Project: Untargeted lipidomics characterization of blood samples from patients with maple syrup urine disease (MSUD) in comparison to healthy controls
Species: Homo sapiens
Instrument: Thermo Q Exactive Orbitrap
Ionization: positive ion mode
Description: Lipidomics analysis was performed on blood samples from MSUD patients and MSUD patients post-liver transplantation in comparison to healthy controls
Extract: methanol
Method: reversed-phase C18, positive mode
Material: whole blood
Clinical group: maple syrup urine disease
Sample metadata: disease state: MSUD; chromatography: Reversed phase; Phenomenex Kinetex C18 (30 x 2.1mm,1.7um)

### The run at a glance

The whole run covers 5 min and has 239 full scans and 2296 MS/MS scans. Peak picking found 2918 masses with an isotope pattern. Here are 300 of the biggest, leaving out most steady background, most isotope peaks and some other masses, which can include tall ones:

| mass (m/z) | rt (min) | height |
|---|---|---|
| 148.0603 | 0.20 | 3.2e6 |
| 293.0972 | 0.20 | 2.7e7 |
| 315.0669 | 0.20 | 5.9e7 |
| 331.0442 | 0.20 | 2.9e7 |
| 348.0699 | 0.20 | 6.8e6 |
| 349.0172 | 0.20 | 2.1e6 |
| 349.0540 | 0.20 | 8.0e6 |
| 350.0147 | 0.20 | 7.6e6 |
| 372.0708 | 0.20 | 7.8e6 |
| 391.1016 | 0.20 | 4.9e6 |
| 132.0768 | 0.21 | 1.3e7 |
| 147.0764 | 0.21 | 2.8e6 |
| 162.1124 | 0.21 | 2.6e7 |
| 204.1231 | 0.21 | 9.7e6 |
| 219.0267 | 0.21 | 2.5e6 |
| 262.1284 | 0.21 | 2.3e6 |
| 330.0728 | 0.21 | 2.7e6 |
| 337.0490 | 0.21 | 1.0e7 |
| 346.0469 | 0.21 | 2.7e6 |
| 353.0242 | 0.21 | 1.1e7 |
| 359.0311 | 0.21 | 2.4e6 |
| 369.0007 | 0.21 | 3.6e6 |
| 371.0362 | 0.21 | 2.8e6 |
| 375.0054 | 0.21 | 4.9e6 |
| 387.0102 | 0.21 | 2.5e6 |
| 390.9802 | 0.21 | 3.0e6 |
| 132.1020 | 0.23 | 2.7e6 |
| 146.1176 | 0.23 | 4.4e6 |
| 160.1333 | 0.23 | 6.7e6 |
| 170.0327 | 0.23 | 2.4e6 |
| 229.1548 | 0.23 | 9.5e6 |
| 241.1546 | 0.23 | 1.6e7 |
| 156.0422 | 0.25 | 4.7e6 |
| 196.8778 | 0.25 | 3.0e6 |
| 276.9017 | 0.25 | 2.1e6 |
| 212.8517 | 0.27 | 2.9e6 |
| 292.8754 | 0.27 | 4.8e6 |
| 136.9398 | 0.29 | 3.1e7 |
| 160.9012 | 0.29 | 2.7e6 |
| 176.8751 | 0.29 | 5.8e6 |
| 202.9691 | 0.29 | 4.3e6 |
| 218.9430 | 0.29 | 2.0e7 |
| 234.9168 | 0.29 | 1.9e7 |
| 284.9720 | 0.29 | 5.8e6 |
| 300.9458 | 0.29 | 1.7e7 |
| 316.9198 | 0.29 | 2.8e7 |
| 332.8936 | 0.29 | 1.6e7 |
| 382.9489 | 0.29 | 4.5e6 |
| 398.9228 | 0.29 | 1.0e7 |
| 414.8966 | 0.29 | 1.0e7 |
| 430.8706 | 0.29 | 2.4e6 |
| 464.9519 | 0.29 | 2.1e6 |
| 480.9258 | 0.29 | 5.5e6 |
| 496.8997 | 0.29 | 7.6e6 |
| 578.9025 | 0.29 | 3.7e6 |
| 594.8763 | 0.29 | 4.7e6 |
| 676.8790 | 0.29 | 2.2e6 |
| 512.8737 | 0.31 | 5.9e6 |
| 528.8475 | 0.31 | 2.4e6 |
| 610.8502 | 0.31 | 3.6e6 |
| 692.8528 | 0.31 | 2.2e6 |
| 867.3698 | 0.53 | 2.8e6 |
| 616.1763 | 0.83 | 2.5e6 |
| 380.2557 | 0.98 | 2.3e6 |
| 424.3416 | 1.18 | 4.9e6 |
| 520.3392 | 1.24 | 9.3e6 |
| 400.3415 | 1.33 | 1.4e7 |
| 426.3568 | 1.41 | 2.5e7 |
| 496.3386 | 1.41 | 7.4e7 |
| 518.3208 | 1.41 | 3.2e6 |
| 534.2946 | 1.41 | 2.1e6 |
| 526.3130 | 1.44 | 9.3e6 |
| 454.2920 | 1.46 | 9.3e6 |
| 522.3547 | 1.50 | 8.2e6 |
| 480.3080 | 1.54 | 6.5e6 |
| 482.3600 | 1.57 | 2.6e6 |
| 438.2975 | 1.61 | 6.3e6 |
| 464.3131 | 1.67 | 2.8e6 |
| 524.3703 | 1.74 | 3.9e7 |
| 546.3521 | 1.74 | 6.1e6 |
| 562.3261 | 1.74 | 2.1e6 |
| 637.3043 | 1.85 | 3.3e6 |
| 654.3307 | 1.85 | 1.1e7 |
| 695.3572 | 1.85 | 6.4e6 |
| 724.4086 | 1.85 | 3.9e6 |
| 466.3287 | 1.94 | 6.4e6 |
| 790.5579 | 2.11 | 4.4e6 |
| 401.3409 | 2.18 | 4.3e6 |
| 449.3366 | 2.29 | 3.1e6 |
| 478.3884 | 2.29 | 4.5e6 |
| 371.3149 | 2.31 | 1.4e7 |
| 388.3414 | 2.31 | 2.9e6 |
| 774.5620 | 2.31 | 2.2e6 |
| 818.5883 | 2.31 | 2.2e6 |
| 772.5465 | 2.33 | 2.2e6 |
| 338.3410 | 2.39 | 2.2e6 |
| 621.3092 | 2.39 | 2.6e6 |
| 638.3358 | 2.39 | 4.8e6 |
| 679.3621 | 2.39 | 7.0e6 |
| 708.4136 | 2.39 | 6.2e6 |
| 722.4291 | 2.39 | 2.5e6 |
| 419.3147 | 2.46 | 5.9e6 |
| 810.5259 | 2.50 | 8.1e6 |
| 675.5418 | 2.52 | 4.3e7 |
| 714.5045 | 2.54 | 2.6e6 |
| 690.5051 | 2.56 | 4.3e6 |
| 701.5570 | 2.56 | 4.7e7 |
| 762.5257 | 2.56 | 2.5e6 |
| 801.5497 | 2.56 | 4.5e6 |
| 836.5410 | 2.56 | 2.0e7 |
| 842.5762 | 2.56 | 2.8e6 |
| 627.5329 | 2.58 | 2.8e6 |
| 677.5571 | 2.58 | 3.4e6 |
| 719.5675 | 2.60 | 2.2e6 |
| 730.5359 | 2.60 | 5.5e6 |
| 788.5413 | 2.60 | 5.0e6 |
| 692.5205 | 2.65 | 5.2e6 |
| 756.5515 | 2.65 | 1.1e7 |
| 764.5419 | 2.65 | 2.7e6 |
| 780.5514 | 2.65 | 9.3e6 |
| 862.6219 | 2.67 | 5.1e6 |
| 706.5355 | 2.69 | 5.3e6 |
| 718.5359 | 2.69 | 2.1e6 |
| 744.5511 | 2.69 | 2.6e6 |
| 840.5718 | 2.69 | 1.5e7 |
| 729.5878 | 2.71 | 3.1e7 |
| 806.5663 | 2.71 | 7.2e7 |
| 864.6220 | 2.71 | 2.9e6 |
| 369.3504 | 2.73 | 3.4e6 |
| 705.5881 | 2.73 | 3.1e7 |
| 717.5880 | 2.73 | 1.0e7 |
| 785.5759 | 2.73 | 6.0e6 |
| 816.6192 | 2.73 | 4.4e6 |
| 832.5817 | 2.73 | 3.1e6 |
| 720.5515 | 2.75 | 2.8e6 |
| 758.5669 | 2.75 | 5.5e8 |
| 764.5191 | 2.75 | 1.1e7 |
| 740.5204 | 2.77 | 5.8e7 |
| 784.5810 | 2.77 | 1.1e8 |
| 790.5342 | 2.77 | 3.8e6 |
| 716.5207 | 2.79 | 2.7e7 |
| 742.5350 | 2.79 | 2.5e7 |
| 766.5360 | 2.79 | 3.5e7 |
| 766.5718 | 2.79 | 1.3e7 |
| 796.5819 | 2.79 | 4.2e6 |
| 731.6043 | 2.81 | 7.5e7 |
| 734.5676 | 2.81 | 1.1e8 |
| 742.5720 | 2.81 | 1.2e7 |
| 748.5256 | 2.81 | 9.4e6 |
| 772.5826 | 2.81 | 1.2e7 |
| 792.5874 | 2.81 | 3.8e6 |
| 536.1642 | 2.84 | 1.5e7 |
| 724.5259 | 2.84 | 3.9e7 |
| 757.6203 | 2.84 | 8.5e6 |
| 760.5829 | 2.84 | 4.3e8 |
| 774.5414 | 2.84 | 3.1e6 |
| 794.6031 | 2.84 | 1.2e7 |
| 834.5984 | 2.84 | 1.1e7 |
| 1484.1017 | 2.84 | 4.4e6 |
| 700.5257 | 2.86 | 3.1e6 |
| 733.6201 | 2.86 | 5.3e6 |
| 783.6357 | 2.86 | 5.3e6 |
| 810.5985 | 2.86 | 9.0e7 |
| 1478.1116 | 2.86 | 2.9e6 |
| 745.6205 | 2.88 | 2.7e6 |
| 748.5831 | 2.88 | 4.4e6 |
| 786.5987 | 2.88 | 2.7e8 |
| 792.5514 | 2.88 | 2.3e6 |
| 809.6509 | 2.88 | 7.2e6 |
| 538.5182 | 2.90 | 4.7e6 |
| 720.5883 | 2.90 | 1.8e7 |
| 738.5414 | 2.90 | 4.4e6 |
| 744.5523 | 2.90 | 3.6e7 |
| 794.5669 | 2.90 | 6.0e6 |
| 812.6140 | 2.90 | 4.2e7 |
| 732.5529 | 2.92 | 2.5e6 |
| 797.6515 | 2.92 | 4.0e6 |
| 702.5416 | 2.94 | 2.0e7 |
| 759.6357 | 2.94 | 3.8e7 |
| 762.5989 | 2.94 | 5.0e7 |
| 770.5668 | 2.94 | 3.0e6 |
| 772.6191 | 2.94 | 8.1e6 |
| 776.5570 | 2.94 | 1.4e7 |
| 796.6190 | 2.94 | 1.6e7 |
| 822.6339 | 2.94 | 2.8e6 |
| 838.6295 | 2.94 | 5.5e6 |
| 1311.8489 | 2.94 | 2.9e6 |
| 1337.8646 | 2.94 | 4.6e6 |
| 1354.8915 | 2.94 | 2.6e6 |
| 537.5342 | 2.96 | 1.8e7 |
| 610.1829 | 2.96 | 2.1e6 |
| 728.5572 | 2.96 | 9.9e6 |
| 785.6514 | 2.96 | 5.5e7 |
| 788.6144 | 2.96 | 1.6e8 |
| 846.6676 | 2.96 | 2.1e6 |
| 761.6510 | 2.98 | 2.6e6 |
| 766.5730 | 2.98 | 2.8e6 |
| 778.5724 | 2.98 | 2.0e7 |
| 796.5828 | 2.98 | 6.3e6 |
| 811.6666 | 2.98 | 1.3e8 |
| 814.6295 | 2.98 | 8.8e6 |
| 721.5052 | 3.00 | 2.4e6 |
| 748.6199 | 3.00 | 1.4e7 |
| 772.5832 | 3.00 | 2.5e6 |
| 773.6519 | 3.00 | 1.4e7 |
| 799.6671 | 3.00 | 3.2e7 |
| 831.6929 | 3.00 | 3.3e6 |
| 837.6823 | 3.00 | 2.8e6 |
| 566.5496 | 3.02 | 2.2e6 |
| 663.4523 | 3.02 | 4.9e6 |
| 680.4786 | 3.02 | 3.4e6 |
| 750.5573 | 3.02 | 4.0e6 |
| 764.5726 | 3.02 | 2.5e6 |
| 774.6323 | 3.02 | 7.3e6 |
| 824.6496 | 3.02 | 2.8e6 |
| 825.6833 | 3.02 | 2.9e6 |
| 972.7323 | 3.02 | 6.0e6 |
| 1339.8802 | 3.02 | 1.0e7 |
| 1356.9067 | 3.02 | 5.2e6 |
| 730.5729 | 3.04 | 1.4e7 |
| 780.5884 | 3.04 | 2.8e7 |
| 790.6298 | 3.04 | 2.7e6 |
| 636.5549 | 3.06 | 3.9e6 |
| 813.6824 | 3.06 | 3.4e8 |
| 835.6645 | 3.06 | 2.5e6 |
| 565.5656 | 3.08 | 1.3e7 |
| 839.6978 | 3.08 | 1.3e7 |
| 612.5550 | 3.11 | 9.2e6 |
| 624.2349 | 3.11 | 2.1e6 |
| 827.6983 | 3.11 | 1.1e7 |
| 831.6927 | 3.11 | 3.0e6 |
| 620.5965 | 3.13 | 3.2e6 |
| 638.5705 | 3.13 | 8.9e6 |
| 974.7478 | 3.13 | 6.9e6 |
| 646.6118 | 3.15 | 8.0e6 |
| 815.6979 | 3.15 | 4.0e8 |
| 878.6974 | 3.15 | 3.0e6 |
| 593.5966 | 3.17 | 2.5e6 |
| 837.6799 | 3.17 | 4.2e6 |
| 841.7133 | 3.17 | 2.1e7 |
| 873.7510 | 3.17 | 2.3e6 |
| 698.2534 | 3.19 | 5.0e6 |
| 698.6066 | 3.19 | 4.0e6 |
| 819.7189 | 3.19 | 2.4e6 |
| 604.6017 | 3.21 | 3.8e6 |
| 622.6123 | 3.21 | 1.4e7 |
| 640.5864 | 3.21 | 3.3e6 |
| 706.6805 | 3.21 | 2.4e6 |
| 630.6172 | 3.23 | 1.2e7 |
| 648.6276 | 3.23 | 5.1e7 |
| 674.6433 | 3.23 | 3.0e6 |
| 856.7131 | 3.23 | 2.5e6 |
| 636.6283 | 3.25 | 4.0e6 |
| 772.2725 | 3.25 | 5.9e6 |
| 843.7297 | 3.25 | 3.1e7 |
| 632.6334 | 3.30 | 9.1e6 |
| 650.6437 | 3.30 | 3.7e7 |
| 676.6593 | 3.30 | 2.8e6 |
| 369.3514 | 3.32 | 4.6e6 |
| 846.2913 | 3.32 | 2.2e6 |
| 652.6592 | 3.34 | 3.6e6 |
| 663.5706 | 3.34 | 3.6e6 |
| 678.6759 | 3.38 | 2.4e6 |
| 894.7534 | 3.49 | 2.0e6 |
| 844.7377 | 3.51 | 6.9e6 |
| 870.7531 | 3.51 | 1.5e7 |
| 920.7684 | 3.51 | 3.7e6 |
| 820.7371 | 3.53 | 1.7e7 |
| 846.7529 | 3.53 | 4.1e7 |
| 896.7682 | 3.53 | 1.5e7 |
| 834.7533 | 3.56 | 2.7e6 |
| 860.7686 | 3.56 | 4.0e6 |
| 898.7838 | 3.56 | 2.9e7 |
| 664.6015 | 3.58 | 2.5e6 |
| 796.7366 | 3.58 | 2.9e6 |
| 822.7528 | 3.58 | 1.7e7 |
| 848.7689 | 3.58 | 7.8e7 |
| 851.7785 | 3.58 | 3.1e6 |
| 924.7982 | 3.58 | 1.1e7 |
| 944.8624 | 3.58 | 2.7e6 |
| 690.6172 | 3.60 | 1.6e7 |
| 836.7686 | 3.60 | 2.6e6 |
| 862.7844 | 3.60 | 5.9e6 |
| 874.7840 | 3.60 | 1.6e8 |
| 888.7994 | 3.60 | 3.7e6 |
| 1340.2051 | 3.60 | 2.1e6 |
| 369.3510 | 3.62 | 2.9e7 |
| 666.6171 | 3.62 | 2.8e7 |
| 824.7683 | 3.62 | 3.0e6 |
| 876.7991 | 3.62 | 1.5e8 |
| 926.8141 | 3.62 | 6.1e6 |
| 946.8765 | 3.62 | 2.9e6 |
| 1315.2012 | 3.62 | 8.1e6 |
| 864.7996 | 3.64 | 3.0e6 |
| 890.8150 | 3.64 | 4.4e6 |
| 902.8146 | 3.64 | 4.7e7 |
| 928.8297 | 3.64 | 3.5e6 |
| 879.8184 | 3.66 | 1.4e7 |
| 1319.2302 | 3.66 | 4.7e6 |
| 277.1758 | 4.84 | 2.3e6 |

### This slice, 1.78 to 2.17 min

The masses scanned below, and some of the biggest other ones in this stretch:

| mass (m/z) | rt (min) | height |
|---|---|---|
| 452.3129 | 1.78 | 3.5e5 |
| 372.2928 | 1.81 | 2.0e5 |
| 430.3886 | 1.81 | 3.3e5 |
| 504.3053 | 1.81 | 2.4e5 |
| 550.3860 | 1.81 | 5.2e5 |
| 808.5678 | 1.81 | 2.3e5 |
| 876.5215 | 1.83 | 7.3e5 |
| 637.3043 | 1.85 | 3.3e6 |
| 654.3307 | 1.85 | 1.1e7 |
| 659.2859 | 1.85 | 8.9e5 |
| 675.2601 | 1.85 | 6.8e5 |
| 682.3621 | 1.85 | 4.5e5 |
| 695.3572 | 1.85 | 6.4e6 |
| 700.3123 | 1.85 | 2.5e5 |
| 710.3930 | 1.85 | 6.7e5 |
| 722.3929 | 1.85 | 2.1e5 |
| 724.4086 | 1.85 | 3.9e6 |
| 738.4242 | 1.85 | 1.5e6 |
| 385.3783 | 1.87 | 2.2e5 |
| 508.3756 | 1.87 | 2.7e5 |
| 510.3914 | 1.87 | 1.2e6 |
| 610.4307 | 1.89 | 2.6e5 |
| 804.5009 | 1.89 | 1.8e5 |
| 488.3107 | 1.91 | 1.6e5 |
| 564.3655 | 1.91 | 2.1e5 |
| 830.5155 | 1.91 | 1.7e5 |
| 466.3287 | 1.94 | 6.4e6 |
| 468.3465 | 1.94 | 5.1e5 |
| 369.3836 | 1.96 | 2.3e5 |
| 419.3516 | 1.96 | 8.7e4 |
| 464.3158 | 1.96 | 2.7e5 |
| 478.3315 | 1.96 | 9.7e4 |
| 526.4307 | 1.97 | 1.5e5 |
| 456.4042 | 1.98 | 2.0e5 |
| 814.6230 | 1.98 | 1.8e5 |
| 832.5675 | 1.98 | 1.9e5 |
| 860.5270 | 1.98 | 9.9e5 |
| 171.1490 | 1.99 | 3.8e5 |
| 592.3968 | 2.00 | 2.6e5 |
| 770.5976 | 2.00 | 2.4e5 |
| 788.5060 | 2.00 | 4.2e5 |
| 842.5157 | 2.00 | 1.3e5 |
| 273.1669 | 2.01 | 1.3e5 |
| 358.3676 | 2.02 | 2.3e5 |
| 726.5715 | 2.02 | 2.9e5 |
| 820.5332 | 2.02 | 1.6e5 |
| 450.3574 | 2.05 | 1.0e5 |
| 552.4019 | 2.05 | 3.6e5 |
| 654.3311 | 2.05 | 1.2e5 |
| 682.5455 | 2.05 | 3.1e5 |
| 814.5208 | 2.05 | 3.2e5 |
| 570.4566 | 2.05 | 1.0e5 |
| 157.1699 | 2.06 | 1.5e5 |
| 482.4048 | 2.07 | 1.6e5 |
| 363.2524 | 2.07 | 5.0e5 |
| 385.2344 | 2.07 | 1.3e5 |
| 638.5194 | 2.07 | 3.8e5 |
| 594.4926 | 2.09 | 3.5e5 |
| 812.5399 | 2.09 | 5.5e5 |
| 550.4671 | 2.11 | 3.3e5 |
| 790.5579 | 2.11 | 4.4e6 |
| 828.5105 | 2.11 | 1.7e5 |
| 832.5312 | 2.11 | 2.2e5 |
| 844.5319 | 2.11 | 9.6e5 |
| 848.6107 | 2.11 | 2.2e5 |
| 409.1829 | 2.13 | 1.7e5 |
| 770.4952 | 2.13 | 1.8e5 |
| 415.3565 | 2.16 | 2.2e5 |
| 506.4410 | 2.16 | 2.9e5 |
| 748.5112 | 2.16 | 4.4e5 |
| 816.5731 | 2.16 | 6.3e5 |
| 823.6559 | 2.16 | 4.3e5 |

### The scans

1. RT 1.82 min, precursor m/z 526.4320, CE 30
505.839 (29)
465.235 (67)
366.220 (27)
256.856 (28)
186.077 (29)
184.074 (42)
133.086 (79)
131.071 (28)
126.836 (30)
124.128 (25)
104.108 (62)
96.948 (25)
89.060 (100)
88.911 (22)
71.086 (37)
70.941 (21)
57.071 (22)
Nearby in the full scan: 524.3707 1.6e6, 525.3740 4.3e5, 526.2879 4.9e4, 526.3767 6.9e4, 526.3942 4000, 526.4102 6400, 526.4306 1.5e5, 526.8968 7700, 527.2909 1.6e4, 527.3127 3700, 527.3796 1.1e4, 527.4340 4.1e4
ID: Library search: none. Formula: undetermined.

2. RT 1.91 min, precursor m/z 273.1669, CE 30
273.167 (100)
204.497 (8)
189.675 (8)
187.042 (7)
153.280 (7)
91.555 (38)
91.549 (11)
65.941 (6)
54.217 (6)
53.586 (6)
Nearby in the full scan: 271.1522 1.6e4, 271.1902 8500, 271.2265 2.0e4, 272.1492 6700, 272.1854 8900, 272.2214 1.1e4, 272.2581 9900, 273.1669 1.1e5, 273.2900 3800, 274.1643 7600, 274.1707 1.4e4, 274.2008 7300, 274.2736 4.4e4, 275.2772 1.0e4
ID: Ion formula probably C12H26NaO5+. This ion alone may not settle the call.

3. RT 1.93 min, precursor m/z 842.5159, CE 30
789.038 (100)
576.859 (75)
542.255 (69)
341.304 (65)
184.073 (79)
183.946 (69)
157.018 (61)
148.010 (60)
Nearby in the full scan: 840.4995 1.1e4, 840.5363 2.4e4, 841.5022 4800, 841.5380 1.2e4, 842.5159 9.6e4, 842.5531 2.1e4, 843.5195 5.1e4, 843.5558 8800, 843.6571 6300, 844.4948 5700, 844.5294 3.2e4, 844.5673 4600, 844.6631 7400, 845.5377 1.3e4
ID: Ion formula probably C44H77NO12P+. This ion alone may not settle the call. Some main peaks are unassigned, so the spectrum may be mixed.

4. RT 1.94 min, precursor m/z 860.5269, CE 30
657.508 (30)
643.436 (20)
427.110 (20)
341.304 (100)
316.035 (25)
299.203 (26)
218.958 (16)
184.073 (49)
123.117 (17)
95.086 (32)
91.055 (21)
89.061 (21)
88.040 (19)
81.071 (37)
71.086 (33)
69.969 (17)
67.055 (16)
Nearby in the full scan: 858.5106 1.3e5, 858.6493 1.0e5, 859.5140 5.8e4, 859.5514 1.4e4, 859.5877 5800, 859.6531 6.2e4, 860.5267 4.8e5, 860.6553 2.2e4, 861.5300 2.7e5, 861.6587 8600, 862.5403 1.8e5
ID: Ion formula probably C44H79NO13P+.
Annotated peaks: 67.055 = C5H7+; 71.086 = C5H11+; 81.071 = C6H9+; 88.040 = C3H6NO2+; 91.055 = C7H7+; 95.086 = C7H11+; 123.117 = C9H15+; 184.073 = C5H15NO4P+; 299.203 = C20H27O2+; 316.035 = C12H13O8P+•; 427.110 = C26H20O4P+; 643.436 = C35H64O8P+; 657.508 = C34H74O9P+

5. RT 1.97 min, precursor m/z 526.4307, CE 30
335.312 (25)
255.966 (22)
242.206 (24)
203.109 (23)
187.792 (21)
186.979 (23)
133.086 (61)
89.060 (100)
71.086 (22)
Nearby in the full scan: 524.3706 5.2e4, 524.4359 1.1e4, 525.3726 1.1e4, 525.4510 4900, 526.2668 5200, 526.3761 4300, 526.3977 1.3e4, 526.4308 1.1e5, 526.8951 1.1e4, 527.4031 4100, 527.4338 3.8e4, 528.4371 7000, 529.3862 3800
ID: Ion formula probably C27H60NO8+.
Annotated peaks: 71.086 = C5H11+
Candidates for C27H56O8 [M+NH4]+, with the chance of each: CCCCCCCCOCCOCCOCCOCCOCCOCCOCCOCCCCC 0.11; CCCCCCCCCCCCCOCCOCCOCCOCCOCCOCCOCCO 0.05; CCCCCCCCOCCOCCOCCOCCOCCOCCOCCOCC(C)CC 0.04; not listed 0.80

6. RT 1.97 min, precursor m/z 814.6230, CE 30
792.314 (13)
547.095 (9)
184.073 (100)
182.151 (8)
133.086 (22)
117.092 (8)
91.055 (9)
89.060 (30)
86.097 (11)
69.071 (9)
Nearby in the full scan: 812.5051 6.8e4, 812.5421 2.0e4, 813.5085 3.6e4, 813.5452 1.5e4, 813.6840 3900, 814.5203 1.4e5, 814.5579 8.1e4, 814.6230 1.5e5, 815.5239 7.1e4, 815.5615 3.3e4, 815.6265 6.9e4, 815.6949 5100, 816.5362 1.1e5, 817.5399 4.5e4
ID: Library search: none. Formula: undetermined. The spectrum may be mixed.

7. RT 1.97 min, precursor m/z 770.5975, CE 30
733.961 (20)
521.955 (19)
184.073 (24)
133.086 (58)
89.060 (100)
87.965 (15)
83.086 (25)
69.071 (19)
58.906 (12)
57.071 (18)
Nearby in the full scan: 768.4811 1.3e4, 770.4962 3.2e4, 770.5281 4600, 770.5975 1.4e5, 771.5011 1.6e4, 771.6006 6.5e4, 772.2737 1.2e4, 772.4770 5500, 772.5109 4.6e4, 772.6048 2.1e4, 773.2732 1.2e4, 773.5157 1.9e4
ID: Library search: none. Formula: undetermined.

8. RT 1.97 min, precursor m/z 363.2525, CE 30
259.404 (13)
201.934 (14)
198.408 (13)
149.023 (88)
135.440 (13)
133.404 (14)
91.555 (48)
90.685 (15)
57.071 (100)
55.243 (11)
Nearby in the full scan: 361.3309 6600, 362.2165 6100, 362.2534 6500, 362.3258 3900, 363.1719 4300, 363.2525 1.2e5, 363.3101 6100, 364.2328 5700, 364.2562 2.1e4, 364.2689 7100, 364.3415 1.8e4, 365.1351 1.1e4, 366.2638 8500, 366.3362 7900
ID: [M+H]+ of C22H34O4; probably Diheptyl phthalate, CCCCCCCOC(=O)c1ccccc1C(=O)OCCCCCCC or a near isomer. Class: Benzene and substituted derivatives.
Annotated peaks: 57.071 = C4H9+; 149.023 = C8H5O3+

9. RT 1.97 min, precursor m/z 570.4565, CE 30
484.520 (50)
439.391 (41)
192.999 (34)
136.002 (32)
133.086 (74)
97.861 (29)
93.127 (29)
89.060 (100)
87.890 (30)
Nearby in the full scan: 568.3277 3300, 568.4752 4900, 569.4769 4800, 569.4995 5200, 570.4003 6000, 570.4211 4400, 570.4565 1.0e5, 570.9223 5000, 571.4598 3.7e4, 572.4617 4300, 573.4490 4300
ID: Ion formula C29H64NO9+; adduct and structure open. A better scan would help confirm this.

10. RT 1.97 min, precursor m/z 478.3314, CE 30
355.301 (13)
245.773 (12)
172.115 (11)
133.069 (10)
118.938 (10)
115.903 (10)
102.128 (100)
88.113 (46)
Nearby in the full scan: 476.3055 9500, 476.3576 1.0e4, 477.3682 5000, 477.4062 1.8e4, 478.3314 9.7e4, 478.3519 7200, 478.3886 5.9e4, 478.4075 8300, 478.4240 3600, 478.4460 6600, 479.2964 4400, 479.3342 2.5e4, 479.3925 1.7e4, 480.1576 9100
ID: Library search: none. Candidate ion formulas, none certain: C31H44NO3+ 0.38.

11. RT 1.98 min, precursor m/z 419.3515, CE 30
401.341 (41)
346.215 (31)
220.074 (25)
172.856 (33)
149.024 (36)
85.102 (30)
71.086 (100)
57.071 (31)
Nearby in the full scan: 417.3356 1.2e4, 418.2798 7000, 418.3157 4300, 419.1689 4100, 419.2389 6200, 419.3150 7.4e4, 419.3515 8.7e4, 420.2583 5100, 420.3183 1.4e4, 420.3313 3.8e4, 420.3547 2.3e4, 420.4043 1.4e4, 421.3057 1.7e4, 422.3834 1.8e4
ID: Ion formula C27H47O3+; adduct and structure open. A better scan would help confirm this.

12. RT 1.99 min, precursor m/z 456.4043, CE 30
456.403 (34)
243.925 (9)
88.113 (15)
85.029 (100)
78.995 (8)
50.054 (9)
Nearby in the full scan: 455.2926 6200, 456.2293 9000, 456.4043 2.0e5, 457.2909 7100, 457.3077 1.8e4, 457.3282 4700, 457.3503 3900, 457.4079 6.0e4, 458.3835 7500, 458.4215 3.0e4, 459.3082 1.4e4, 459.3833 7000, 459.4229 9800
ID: Ion formula probably C27H54NO4+. Class: Fatty Acyls.
Annotated peaks: 85.029 = C4H5O2+; 88.113 = C5H14N+; 456.403 = C27H54NO4+ (precursor)

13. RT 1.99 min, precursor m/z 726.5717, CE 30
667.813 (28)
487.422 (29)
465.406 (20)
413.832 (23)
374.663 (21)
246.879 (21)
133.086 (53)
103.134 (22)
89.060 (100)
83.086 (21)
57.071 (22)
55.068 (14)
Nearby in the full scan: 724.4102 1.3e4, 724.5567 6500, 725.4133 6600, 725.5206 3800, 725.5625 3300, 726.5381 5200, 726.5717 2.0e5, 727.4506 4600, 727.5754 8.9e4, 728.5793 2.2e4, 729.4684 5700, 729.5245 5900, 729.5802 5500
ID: Ion C38H80NO11+, likely [M+NH4]+ of C38H76O11; structure open.
Annotated peaks: 57.071 = C4H9+; 83.086 = C6H11+
Candidates for C38H76O11 [M+NH4]+, with the chance of each: CCCCCCCCC=CCCCCCCCCOCCOCCOCCOCCOCCOCCOCCOCCOCCOCCO 0.39; CCCCCCCCCCCCCCCCCCOCCOCCOCCOC=COCCOCCOCCOCCOCCOCCO 0.05; not listed 0.56

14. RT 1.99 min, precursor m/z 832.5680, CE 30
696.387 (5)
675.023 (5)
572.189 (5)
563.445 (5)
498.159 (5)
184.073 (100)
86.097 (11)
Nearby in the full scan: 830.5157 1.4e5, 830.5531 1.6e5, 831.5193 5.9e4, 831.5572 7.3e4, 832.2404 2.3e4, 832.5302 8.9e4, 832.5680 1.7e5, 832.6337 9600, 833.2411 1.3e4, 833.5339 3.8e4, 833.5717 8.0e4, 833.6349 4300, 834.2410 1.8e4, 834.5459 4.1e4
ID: Ion C44H83NO11P+, likely [M+H]+ of C44H82NO11P; structure open. Class: Glycerophospholipids.
Annotated peaks: 86.097 = C5H12N+; 184.073 = C5H15NO4P+; 563.445 = C31H64O6P+

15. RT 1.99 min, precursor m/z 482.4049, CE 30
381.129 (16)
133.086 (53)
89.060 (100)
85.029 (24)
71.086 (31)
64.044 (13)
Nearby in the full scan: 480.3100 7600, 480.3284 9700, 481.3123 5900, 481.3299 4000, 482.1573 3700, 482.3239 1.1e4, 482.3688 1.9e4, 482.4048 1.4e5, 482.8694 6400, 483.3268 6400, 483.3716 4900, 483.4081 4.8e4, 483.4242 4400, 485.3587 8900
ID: [M+NH4]+ of C25H52O7; a weak lead is CCCCCCCCCCCCCOCCOCCOCCOCCOCCOCCO or something close to it. Class: Organooxygen compounds.
Annotated peaks: 71.086 = C5H11+; 85.029 = C4H5O2+
Candidates for C25H52O7 [M+NH4]+, with the chance of each: CCCCCCCCCCCCCOCCOCCOCCOCCOCCOCCO 0.30; CC(C)CCCCCCCCCCOCCOCCOCCOCCOCCOCCO 0.04; not listed 0.66

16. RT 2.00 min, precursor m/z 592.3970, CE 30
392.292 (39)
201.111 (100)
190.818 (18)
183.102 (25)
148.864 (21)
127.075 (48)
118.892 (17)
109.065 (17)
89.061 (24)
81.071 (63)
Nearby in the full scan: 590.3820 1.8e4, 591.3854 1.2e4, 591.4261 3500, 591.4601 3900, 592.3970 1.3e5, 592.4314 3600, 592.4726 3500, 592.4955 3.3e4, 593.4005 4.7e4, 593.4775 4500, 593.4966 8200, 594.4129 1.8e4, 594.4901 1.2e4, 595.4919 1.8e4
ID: Ion formula probably C30H59NO8P+. A better scan would help confirm this.

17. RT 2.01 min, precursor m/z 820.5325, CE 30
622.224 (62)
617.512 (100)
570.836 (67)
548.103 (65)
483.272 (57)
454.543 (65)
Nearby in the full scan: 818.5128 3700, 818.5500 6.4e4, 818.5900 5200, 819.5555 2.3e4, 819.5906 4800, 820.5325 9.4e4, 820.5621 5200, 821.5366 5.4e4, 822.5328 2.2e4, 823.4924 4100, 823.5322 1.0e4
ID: Ion formula probably C42H79NO12P+. A better scan would help confirm this.

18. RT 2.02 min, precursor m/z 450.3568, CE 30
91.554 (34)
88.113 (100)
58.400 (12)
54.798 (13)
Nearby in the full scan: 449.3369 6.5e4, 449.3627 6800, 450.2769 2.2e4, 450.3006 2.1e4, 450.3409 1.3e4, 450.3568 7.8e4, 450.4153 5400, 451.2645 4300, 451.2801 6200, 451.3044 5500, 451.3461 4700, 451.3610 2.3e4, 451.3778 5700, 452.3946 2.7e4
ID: Ion formula probably C27H48NO4+. A better scan would help confirm this.
Annotated peaks: 88.113 = C5H14N+

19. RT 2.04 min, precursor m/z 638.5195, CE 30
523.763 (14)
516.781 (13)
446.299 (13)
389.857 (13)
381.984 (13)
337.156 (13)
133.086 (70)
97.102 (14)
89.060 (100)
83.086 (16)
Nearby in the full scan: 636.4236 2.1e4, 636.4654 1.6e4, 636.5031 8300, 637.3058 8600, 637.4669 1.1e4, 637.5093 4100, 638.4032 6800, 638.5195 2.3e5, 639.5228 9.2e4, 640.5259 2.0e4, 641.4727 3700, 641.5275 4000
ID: Ion formula probably C34H72NO9+. A better scan would help confirm this.
Annotated peaks: 83.086 = C6H11+; 97.102 = C7H13+

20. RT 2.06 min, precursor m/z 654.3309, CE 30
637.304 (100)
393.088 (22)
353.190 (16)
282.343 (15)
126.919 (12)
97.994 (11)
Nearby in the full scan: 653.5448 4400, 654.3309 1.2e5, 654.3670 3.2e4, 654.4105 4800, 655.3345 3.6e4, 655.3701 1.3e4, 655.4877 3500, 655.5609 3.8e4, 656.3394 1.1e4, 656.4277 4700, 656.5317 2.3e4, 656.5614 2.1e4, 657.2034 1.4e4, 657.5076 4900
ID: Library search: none. Candidate ion formulas, none certain: C43H45FN3S+ 0.28.

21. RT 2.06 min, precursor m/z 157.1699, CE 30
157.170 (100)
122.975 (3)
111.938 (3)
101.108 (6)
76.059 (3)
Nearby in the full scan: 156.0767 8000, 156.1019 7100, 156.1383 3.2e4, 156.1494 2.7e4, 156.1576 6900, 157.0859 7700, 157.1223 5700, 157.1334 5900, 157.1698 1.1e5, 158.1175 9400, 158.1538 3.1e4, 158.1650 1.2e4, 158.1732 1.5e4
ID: Ion formula probably C9H21N2+.

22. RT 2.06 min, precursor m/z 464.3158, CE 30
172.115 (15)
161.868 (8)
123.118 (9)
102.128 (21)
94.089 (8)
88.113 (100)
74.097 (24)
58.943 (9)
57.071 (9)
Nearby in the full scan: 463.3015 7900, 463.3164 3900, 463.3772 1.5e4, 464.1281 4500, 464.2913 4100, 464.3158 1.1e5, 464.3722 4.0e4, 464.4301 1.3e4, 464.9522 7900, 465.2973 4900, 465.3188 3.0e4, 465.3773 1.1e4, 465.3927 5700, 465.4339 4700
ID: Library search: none. Candidate ion formulas, none certain: C30H42NO3+ 0.68. If C30H42NO3+: fragments: 123.118 C9H15+, 102.128 C6H16N+, 88.113 C5H14N+, 74.097 C4H12N+, 57.071 C4H9+.

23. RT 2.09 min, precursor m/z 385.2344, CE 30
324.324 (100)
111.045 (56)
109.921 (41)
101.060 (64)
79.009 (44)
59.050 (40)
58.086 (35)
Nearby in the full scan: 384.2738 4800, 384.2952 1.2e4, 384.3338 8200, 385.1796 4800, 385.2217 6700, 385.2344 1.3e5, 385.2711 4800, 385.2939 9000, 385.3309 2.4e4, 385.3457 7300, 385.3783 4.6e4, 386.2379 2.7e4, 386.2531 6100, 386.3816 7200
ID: Elutes with scan 8, and the two masses fit one molecule, C22H34O4, as [M+H]+ there and [M+Na]+ here. That would make the ion C22H34NaO4+.

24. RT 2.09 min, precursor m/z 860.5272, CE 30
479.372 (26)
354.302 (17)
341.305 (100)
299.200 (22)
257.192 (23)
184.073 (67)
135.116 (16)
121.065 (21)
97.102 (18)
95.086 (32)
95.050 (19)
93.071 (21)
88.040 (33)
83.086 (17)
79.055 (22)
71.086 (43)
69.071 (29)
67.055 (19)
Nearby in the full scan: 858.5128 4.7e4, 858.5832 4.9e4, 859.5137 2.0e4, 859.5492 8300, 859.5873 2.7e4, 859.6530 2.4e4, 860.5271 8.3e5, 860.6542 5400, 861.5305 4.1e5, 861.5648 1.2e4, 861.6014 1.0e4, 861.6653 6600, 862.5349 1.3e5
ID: Ion formula probably C44H79NO13P+. A better scan would help confirm this.
Annotated peaks: 67.055 = C5H7+; 69.071 = C5H9+; 71.086 = C5H11+; 79.055 = C6H7+; 83.086 = C6H11+; 88.040 = C3H6NO2+; 93.071 = C7H9+; 95.050 = C6H7O+; 95.086 = C7H11+; 97.102 = C7H13+; 121.065 = C8H9O+; 184.073 = C5H15NO4P+; 257.192 = C18H25O+; 341.305 = C21H41O3+; 354.302 = C21H40NO3+

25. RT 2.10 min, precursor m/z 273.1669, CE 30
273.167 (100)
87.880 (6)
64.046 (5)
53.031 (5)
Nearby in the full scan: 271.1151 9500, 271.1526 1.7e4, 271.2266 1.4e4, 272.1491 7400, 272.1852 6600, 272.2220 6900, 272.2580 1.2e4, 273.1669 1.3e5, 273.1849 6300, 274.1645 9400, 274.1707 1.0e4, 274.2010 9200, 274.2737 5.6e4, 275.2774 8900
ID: Ion formula C12H26NaO5+; adduct and structure open. This ion alone may not settle the call.

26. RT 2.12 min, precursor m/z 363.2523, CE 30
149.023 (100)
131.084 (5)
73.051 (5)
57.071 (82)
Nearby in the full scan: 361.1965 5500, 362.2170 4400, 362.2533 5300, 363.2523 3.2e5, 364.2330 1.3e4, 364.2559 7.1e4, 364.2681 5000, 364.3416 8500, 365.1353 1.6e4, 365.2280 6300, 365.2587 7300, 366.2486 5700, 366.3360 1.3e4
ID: Ion C22H35O4+, likely [M+H]+ of C22H34O4; structure open. Class: Benzene and substituted derivatives.
Annotated peaks: 57.071 = C4H9+; 149.023 = C8H5O3+

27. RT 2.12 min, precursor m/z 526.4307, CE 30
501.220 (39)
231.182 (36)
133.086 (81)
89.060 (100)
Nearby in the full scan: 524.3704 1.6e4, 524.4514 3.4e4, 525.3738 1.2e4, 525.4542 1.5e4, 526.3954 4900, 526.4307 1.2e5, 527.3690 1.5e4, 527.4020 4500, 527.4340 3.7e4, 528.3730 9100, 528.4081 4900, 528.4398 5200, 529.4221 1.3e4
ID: Ion formula probably C27H60NO8+. A better scan would help confirm this.
Candidates for C27H56O8 [M+NH4]+, with the chance of each: CCCCCCCCCCCCCOCCOCCOCCOCCOCCOCCOCCO 0.27; not listed 0.73

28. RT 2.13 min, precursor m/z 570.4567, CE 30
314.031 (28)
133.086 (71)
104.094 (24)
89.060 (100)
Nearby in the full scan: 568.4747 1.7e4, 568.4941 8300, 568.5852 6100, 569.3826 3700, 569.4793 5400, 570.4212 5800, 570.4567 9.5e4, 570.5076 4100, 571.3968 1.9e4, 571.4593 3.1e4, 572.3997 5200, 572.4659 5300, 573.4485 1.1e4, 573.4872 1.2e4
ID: Ion formula probably C29H64NO9+.
Annotated peaks: 89.060 = C4H9O2+; 133.086 = C6H13O3+

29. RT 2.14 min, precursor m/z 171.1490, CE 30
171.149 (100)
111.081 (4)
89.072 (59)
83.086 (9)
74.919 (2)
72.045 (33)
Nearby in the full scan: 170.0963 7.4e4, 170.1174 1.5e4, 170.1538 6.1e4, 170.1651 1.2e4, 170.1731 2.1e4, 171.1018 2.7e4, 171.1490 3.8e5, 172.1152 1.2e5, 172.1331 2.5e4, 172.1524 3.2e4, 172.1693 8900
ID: Ion C9H19N2O+, likely [M+H]+ of C9H18N2O; structure open.
Annotated peaks: 72.045 = C3H6NO+ loss of C6H13N; 83.086 = C6H11+ loss of C3H8N2O; 89.072 = C3H9N2O+ loss of C6H10; 111.081 = C7H11O+ loss of C2H8N2; 171.149 = C9H19N2O+ (precursor)
Candidates for C9H18N2O [M+H]+, with the chance of each: 3-Cyclohexyl-1,1-dimethylurea, CN(C)C(=O)NC1CCCCC1 0.28; not listed 0.72

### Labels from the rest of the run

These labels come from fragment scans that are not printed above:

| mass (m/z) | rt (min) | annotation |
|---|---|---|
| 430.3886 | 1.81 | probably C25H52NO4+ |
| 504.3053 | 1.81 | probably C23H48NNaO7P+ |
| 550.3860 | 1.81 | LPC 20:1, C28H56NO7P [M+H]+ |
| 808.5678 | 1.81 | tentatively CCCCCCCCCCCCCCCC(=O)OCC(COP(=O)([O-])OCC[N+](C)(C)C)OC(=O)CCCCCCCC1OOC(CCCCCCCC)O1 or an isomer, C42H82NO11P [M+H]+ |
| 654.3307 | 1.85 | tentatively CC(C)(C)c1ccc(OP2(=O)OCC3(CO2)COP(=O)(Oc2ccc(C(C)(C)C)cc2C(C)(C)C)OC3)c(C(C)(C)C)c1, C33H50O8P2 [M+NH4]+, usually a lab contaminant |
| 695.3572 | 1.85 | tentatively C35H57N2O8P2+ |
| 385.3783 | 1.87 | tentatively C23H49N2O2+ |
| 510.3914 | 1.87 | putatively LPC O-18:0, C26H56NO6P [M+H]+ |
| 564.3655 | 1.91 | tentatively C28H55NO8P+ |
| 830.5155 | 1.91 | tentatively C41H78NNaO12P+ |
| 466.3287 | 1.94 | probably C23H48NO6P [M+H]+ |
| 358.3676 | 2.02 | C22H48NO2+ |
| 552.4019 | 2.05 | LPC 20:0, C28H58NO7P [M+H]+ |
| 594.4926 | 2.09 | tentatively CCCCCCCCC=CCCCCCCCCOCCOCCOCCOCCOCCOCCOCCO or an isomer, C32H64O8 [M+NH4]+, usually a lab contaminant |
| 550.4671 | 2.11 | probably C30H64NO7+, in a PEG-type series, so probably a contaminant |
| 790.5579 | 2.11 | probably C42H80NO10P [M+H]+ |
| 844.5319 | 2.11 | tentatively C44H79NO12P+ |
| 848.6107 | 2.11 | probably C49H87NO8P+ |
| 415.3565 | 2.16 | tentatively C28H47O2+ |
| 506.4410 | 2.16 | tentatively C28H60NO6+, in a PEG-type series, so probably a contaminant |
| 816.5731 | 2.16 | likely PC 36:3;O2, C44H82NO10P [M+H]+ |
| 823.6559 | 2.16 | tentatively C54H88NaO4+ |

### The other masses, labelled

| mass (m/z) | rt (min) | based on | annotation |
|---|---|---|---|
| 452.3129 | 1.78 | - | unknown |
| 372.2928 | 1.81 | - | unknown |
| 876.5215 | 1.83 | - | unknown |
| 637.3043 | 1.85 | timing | probably [M+H]+ of the molecule that gives 654.3307 (C33H50O8P2), usually a lab contaminant |
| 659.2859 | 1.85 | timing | probably [M+Na]+ of the molecule that gives 654.3307 (C33H50O8P2), usually a lab contaminant |
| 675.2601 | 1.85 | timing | probably [M+K]+ of the molecule that gives 654.3307 (C33H50O8P2), usually a lab contaminant |
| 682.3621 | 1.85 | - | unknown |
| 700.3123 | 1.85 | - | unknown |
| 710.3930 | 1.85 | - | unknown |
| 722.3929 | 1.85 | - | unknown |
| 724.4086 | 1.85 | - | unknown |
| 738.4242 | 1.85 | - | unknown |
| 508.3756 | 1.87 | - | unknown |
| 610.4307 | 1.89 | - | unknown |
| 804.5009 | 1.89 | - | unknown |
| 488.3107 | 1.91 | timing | probably [M+Na]+ of the molecule that gives 466.3287 (C23H48NO6P) |
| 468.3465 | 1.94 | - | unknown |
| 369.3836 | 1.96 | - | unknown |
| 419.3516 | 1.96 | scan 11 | probably C27H47O3+ |
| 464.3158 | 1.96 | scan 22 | unknown |
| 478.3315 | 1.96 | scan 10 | unknown |
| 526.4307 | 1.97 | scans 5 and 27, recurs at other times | tentatively C27H60NO8+ (perhaps background, or a peak's tail) |
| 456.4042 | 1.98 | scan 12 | tentatively C27H54NO4+ |
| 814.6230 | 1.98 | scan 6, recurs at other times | unknown (perhaps background, or a peak's tail) |
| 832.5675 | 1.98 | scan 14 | probably C44H82NO11P [M+H]+ |
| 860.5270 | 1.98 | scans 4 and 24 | tentatively C44H79NO13P+ |
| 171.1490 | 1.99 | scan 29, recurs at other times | probably C9H18N2O [M+H]+ (perhaps background, or a peak's tail) |
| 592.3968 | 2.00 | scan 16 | tentatively C30H59NO8P+ |
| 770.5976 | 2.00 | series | likely an ethoxylated polymer, one of a series with steps of C2H4O |
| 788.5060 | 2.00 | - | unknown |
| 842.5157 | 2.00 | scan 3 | tentatively C44H77NO12P+ (the spectrum may be mixed) |
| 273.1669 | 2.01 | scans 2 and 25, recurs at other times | tentatively C12H26NaO5+ (perhaps background, or a peak's tail) |
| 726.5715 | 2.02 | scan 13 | probably C38H76O11 [M+NH4]+, in a PEG-type series, so probably a contaminant |
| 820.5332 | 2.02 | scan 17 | tentatively C42H79NO12P+ |
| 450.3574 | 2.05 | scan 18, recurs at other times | tentatively C27H48NO4+ (perhaps background, or a peak's tail) |
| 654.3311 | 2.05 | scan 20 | unknown |
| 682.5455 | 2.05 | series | likely an ethoxylated polymer, one of a series with steps of C2H4O |
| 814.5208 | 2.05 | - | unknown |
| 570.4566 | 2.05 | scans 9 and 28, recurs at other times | probably C29H64NO9+ (perhaps background, or a peak's tail) |
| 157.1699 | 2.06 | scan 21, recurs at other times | tentatively C9H21N2+ (perhaps background, or a peak's tail) |
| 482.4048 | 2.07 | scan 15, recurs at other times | tentatively CCCCCCCCCCCCCOCCOCCOCCOCCOCCOCCO or an isomer, C25H52O7 [M+NH4]+, usually a lab contaminant (perhaps background, or a peak's tail) |
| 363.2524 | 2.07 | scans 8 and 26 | likely Diheptyl phthalate or an isomer, C22H34O4 [M+H]+, usually a lab contaminant |
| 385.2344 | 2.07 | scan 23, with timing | probably [M+Na]+ of the molecule that gives 363.2524 (likely Diheptyl phthalate or an isomer), usually a lab contaminant |
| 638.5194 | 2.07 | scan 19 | tentatively C34H72NO9+, in a PEG-type series, so probably a contaminant |
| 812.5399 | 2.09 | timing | probably [M+Na]+ of the molecule that gives 790.5579 (C42H80NO10P) |
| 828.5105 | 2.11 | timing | probably [M+K]+ of the molecule that gives 790.5579 (C42H80NO10P) |
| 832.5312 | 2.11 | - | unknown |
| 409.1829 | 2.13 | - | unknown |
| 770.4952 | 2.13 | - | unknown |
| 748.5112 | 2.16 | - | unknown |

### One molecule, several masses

- At 1.85 min, 4 masses probably come from one molecule, tentatively CC(C)(C)c1ccc(OP2(=O)OCC3(CO2)COP(=O)(Oc2ccc(C(C)(C)C)cc2C(C)(C)C)OC3)c(C(C)(C)C)c1 (C33H50O8P2), usually a lab contaminant: 654.3307 [M+NH4]+, 637.3043 [M+H]+, 659.2859 [M+Na]+ and 675.2601 [M+K]+.
- At 1.94 min, 2 masses probably come from one molecule, C23H48NO6P: 466.3287 [M+H]+ and 488.3107 [M+Na]+.
- At 2.07 min, 2 masses probably come from one molecule, likely Diheptyl phthalate or an isomer (C22H34O4), usually a lab contaminant: 363.2524 [M+H]+ and 385.2344 [M+Na]+.
- At 2.11 min, 3 masses probably come from one molecule, C42H80NO10P: 790.5579 [M+H]+, 812.5399 [M+Na]+ and 828.5105 [M+K]+.